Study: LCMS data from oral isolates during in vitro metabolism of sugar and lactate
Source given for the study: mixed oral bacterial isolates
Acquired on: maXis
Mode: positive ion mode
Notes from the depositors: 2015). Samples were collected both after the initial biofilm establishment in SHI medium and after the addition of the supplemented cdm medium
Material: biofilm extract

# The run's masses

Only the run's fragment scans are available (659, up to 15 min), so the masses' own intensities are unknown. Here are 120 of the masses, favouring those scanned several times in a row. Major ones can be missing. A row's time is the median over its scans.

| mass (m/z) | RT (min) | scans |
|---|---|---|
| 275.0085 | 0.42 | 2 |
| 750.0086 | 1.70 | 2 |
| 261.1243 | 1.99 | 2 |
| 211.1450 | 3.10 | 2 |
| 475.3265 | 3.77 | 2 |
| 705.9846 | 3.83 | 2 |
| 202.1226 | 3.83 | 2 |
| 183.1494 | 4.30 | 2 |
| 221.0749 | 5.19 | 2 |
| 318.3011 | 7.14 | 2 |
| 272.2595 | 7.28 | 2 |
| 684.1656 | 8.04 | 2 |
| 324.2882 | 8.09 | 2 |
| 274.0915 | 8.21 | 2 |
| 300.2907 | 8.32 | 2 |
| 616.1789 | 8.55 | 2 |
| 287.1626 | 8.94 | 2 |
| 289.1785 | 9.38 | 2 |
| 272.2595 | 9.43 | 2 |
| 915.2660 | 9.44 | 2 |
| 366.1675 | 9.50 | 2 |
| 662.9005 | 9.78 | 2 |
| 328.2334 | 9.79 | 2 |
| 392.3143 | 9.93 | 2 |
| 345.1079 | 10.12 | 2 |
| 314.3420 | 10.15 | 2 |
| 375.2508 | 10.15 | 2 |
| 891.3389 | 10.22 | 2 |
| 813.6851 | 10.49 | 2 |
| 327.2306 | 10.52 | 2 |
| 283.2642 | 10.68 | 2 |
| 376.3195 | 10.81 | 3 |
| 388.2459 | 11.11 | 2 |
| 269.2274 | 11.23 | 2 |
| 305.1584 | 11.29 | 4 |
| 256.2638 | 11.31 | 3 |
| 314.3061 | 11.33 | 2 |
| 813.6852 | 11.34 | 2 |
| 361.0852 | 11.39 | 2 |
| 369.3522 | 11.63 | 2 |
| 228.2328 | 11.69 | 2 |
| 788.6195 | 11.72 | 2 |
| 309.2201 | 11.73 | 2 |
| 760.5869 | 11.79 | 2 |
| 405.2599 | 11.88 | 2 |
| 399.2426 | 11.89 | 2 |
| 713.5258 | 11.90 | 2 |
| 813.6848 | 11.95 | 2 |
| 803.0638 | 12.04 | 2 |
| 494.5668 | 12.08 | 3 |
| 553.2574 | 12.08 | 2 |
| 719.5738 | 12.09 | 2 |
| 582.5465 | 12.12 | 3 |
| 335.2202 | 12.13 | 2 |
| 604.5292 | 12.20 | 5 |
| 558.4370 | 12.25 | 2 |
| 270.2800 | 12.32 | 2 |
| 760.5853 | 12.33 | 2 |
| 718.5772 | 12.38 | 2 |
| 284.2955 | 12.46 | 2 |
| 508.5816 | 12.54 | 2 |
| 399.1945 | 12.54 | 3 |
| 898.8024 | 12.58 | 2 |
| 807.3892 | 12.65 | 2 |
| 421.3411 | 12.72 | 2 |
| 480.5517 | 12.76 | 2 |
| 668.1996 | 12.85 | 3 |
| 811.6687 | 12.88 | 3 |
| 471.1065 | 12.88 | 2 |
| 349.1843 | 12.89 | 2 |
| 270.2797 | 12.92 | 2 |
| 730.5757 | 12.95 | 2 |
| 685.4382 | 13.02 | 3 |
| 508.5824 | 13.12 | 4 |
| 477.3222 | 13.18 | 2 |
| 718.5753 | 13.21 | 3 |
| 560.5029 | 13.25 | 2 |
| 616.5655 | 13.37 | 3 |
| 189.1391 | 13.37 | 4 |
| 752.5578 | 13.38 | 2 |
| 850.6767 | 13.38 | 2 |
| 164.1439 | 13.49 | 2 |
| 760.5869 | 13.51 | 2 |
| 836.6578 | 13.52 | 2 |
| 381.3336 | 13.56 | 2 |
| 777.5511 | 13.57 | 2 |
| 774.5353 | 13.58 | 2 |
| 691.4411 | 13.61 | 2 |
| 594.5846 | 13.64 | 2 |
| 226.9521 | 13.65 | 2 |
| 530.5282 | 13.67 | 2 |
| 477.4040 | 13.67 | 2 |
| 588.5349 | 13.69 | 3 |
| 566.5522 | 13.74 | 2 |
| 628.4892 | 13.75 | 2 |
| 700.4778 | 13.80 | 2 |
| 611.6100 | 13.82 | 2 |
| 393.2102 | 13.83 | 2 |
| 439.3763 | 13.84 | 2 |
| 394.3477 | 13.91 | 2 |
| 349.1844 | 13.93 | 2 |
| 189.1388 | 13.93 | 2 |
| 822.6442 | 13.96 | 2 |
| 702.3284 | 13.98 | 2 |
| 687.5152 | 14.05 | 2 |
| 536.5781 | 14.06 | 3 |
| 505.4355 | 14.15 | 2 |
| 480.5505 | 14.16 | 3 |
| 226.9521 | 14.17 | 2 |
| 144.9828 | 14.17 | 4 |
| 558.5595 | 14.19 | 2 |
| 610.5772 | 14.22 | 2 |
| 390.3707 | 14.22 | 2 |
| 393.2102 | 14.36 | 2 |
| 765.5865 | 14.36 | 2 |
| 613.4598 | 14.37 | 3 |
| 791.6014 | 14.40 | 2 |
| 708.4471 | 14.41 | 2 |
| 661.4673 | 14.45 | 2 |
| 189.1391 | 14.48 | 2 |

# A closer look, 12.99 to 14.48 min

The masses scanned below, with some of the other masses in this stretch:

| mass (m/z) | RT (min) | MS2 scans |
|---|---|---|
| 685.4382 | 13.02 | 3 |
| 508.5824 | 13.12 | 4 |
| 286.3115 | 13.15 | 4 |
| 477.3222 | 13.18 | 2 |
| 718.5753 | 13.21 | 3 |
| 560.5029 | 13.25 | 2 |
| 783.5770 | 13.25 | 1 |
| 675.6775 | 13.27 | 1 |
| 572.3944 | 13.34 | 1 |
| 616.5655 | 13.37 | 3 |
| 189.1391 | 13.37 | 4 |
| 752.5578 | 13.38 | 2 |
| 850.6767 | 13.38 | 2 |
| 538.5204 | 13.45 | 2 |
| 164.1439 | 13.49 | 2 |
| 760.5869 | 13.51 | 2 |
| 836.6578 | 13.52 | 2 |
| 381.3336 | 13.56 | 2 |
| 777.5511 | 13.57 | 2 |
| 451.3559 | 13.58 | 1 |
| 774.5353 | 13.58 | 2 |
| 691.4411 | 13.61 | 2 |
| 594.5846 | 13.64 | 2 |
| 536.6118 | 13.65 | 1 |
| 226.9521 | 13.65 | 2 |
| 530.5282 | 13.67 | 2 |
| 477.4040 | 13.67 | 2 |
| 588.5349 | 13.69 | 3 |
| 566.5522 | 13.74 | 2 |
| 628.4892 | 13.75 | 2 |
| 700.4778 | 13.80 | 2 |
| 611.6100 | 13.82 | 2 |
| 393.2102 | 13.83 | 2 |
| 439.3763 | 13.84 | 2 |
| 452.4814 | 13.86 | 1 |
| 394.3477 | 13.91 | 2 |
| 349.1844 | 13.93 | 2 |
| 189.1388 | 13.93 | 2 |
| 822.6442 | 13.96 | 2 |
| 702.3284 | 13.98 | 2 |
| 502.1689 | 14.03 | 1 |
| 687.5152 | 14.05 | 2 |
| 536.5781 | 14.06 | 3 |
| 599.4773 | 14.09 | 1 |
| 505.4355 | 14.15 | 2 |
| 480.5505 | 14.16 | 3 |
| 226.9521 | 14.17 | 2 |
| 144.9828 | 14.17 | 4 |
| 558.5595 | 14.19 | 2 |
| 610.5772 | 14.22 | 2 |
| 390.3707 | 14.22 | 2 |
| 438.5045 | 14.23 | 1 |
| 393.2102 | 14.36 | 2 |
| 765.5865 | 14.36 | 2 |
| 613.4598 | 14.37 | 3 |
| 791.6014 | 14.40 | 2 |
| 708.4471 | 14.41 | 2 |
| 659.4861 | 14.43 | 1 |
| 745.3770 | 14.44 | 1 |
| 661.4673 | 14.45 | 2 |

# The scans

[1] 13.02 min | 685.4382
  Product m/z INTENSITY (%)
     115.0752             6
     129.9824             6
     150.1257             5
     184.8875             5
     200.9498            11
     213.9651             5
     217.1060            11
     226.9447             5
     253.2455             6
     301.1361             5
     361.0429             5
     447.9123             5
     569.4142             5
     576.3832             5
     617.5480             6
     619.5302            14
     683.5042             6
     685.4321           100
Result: Ion formula probably C42H63NaO4P+. This ion alone may not settle the call.

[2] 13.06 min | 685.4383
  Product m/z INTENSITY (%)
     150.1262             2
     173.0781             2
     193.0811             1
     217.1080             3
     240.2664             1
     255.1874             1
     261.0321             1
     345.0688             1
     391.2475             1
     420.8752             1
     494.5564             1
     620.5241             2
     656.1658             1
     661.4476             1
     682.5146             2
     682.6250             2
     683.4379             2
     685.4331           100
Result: Ion formula probably C42H63NaO4P+. This ion alone may not settle the call.

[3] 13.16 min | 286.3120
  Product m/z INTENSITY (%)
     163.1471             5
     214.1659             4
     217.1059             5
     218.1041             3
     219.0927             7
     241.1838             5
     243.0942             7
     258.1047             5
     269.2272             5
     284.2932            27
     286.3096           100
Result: Ion formula probably C18H40NO+.

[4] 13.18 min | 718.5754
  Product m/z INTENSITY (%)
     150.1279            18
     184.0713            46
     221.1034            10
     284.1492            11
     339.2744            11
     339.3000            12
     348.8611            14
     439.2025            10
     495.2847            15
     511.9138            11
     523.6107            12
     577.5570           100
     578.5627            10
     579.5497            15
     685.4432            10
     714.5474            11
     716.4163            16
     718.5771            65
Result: Ion formula probably C40H81NO7P+. Class: Glycerophospholipids.
Peak assignments:
  718.5771 C40H81NO7P+ (precursor)
  577.5570 C38H73O3+
  339.3000 C25H39+
  184.0713 C5H15NO4P+
  150.1279 C10H16N+

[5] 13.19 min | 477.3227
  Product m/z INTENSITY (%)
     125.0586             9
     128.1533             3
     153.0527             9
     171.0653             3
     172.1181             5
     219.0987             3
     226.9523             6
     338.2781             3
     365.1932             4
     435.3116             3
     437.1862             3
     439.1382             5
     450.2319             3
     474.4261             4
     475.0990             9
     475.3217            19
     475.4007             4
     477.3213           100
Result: Losses from the precursor: C2H2O to 435.3116. No confident formula. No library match.

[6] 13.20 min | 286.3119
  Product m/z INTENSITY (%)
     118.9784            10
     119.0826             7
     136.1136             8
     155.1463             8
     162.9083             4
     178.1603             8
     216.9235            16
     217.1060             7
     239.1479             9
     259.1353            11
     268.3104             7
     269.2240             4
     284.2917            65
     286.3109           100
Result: Formula candidates: C18H40NO+ 0.11. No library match.

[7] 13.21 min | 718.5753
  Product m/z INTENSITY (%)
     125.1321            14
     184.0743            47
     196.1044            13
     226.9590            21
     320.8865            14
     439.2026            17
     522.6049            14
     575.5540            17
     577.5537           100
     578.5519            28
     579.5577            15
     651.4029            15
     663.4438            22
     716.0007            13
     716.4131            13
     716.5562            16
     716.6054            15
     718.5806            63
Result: Ion formula probably C40H81NO7P+.

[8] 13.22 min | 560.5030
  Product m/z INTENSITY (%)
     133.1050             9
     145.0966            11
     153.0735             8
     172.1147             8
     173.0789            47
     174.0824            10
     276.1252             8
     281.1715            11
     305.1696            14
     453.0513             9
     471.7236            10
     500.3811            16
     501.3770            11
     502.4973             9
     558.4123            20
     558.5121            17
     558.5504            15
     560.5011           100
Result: Ion formula probably C34H67NNaO3+. This ion alone may not settle the call.

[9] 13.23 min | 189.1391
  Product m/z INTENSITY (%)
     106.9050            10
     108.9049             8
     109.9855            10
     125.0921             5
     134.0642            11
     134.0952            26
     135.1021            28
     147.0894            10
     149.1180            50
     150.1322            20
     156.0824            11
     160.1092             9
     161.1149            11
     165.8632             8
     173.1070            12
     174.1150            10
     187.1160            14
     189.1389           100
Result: Composition C12H17N2+; not identified further. A better scan would help confirm this.
Peak assignments:
  189.1389 C12H17N2+ (precursor)
  173.1070 C11H13N2+ (loss of CH4)
  147.0894 C9H11N2+ (loss of C3H6)
  134.0952 C9H12N+ (loss of C3H5N)

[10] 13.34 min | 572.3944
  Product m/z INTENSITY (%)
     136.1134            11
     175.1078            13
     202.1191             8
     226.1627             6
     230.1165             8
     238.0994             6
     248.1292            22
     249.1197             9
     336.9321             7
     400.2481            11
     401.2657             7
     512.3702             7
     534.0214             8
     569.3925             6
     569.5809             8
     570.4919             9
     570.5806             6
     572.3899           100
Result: Losses from the precursor: C2H4O2 to 512.3702. Fragments with one fitting formula: 136.1134 C9H14N+. No confident formula. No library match.

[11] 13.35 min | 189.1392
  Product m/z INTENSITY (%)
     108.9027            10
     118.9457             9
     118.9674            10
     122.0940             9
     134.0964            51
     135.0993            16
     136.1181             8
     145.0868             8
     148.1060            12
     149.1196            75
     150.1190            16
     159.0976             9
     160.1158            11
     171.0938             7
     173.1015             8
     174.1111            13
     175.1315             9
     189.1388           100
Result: Composition C12H17N2+; not identified further. A better scan would help confirm this.

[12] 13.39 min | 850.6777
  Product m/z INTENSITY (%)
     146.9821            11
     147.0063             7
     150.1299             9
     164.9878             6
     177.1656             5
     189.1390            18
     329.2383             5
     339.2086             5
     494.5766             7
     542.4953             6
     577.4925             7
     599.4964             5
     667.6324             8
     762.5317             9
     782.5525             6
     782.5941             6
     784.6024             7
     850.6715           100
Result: Ion formula probably C48H93NNaO9+. This ion alone may not settle the call.

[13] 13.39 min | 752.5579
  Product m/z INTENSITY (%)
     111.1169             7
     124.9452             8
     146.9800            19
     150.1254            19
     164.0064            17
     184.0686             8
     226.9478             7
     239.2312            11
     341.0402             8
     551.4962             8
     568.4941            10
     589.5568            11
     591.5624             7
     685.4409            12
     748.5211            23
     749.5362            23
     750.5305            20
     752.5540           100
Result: Ion formula probably C41H80NNaO7P+. This ion alone may not settle the call.

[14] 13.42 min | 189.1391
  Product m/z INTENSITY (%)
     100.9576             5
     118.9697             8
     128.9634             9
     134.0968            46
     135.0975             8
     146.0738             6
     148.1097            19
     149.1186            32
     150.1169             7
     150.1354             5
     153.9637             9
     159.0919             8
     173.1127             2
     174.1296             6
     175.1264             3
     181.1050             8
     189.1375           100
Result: Ion formula probably C12H17N2+.

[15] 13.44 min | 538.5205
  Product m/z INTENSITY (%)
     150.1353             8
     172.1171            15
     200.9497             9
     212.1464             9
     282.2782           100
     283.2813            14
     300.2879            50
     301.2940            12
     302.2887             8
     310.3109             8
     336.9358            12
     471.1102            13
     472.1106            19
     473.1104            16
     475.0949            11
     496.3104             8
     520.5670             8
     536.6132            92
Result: Ion formula probably C34H68NO3+.

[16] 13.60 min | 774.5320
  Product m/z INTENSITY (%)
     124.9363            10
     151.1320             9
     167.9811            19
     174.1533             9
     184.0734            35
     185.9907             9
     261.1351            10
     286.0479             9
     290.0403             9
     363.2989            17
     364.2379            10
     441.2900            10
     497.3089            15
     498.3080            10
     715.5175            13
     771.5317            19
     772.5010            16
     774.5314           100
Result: Tentatively the lipid PS 35:2 (C41H76NO10P, [M+H]+).
Peak assignments:
  774.5314 C41H77NO10P+ (precursor)
  363.2989 C20H44O3P+
  290.0403 C10H13NO7P+

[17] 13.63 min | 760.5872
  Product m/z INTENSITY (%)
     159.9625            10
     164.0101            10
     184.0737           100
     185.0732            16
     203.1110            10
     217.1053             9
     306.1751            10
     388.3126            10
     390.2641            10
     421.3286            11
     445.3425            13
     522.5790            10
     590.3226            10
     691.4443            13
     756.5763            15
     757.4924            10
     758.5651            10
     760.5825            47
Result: Likely the lipid PC 34:1 (C42H82NO8P, [M+H]+).
Peak assignments:
  760.5825 C42H83NO8P+ (precursor)
  445.3425 C25H50O4P+
  421.3286 C26H45O4+
  390.2641 C23H36NO4+
  217.1053 C10H17O5+
  164.0101 C4H7NO4P+

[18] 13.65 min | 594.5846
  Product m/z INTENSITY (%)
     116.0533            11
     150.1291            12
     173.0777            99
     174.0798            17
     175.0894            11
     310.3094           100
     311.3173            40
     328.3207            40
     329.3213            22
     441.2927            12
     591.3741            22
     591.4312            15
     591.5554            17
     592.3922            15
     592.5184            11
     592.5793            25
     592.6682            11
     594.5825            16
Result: Ion formula probably C38H76NO3+. Much of the strong signal is not assigned to this ion.

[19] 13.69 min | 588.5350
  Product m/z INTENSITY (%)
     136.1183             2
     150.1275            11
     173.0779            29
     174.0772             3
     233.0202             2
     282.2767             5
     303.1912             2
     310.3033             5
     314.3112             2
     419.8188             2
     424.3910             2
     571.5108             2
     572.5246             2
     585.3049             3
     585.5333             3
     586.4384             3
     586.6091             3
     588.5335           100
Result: Ion formula probably C36H71NNaO3+. This ion alone may not settle the call.

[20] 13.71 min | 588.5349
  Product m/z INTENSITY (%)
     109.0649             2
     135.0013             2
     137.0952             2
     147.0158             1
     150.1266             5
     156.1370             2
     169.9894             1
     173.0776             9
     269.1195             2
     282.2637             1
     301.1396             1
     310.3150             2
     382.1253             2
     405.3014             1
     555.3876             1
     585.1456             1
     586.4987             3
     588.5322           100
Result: Ion formula probably C36H71NNaO3+. This ion alone may not settle the call.

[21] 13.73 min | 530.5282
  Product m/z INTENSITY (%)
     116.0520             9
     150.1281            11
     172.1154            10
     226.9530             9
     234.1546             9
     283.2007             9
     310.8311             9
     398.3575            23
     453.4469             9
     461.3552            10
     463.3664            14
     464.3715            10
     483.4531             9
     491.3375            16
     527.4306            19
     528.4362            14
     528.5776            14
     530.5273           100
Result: Ion formula probably C34H69NNaO+. This ion alone may not settle the call.

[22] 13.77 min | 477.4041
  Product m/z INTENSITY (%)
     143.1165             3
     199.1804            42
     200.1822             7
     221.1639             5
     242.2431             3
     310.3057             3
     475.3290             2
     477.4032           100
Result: Ion formula probably C27H54N2NaO3+.
Peak assignments:
  477.4032 C27H54N2NaO3+ (precursor)
  199.1804 C11H23N2O+
  143.1165 C7H15N2O+

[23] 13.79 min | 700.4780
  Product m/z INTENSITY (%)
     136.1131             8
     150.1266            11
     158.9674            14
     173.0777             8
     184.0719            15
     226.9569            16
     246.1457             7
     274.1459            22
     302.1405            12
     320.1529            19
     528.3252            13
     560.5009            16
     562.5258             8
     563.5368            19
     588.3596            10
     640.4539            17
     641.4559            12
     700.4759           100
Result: Losses from the precursor: C2H4O2 to 640.4539. Fragments with one fitting formula: 136.1131 C9H14N+. No confident formula. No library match.

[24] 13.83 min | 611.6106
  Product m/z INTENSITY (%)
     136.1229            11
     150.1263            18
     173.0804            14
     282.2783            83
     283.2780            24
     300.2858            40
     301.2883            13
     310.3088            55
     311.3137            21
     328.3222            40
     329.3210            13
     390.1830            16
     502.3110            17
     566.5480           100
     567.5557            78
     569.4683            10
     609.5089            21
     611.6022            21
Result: Losses from the precursor: C2H7N to 566.5480. Formula candidates: C38H79N2O3+ 0.37. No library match.

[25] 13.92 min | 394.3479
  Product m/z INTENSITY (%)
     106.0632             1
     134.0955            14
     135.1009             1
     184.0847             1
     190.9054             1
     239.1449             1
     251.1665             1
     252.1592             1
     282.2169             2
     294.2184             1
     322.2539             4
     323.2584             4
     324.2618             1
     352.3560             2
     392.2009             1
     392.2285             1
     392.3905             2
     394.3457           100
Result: Tentatively DODPA, CC(C)(C)CC(C)(C)c1ccc(Nc2ccc(C(C)(C)CC(C)(C)C)cc2)cc1 (C28H43N, [M+H]+). Class: Benzene and substituted derivatives.
Structure candidates for C28H43N [M+H]+, most likely first:
  DODPA, CC(C)(C)CC(C)(C)c1ccc(Nc2ccc(C(C)(C)CC(C)(C)C)cc2)cc1: 0.54
  CCC(C)CC(C)(C)c1ccc(Nc2ccc(C(C)(C)CC(C)(C)C)cc2)cc1: 0.07
  something else: 0.39
Peak assignments:
  394.3457 C28H44N+ (precursor)
  322.2539 C23H32N+ (loss of C5H12)
  294.2184 C21H28N+
  134.0955 C9H12N+
  106.0632 C7H8N+

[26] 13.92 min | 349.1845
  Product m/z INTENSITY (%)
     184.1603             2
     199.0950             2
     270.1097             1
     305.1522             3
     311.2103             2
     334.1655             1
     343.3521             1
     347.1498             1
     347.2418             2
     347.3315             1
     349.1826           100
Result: Ion formula probably C14H30NaO8+.

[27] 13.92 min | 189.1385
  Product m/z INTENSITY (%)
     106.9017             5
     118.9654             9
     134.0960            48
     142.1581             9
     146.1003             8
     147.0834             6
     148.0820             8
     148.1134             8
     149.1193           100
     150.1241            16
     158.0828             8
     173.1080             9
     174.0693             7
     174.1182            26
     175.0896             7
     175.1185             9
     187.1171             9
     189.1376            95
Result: Composition C12H17N2+; not identified further. A better scan would help confirm this.
Peak assignments:
  189.1376 C12H17N2+ (precursor)
  173.1080 C11H13N2+ (loss of CH4)
  148.1134 C10H14N+ (loss of C2H3N)
  134.0960 C9H12N+ (loss of C3H5N)

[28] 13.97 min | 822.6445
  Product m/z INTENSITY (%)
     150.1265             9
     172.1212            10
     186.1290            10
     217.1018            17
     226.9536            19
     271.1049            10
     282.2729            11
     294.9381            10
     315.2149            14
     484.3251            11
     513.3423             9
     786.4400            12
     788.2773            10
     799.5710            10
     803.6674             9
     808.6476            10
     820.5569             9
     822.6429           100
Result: Ion formula probably C46H89NNaO9+. This ion alone may not settle the call.

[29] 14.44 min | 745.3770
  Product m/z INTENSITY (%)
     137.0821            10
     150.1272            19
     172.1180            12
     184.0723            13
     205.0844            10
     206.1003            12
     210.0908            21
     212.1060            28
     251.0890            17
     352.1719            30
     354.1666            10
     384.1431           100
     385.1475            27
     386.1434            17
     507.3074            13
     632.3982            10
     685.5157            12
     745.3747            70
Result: No confident formula. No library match.

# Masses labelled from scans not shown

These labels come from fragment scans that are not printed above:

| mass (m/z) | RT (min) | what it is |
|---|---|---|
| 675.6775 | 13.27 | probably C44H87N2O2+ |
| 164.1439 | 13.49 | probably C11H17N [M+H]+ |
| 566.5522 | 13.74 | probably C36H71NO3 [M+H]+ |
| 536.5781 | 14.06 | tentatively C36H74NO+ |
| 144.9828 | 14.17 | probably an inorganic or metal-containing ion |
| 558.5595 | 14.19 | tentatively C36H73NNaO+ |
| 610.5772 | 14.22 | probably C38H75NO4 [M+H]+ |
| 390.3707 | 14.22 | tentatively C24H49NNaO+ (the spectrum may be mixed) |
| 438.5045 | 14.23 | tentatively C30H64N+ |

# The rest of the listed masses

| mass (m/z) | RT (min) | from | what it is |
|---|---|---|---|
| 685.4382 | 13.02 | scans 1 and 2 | tentatively C42H63NaO4P+ |
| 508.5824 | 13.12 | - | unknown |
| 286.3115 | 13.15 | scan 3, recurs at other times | tentatively C18H40NO+ (perhaps background, or a peak's tail) |
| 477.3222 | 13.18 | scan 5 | unknown |
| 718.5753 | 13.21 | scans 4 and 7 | tentatively C40H81NO7P+ |
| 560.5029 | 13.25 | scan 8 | tentatively C34H67NNaO3+ |
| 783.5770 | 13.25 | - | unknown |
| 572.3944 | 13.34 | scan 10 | unknown |
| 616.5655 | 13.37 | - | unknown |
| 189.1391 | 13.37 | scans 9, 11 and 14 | probably C12H17N2+ |
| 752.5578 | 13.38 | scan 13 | tentatively C41H80NNaO7P+ |
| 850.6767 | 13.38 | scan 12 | tentatively C48H93NNaO9+ |
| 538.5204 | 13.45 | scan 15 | tentatively C34H68NO3+ |
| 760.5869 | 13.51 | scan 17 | likely PC 34:1, C42H82NO8P [M+H]+ |
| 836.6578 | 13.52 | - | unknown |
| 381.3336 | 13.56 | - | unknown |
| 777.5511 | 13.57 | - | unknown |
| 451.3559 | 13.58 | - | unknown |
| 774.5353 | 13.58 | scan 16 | tentatively PS 35:2, C41H76NO10P [M+H]+ |
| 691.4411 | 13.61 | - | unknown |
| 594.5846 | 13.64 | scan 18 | tentatively C38H76NO3+ (the spectrum may be mixed) |
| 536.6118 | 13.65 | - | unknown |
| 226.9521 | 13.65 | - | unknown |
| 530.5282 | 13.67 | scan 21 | tentatively C34H69NNaO+ |
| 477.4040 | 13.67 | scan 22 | tentatively C27H54N2NaO3+ |
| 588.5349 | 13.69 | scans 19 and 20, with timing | probably [M+Na]+ of the molecule that gives 566.5522 (C36H71NO3) |
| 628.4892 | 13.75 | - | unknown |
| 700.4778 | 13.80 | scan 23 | unknown |
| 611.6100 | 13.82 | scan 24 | unknown |
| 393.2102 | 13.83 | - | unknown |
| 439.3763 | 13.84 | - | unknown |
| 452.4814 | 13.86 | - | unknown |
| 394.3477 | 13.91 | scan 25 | tentatively DODPA, C28H43N [M+H]+, usually a lab contaminant |
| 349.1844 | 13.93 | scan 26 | tentatively C14H30NaO8+ |
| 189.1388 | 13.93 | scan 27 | probably C12H17N2+ |
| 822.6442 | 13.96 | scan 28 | tentatively C46H89NNaO9+ |
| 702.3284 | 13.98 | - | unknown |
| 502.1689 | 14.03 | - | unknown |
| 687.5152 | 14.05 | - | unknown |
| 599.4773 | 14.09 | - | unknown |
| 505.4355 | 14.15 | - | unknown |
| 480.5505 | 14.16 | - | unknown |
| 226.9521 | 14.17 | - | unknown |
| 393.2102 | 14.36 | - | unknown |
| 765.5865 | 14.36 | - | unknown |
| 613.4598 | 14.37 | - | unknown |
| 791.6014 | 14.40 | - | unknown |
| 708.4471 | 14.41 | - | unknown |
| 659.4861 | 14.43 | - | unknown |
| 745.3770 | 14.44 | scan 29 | unknown |
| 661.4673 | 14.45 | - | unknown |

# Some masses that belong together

- At 13.74 min, 2 masses probably come from one molecule, C36H71NO3: 566.5522 [M+H]+ and 588.5349 [M+Na]+.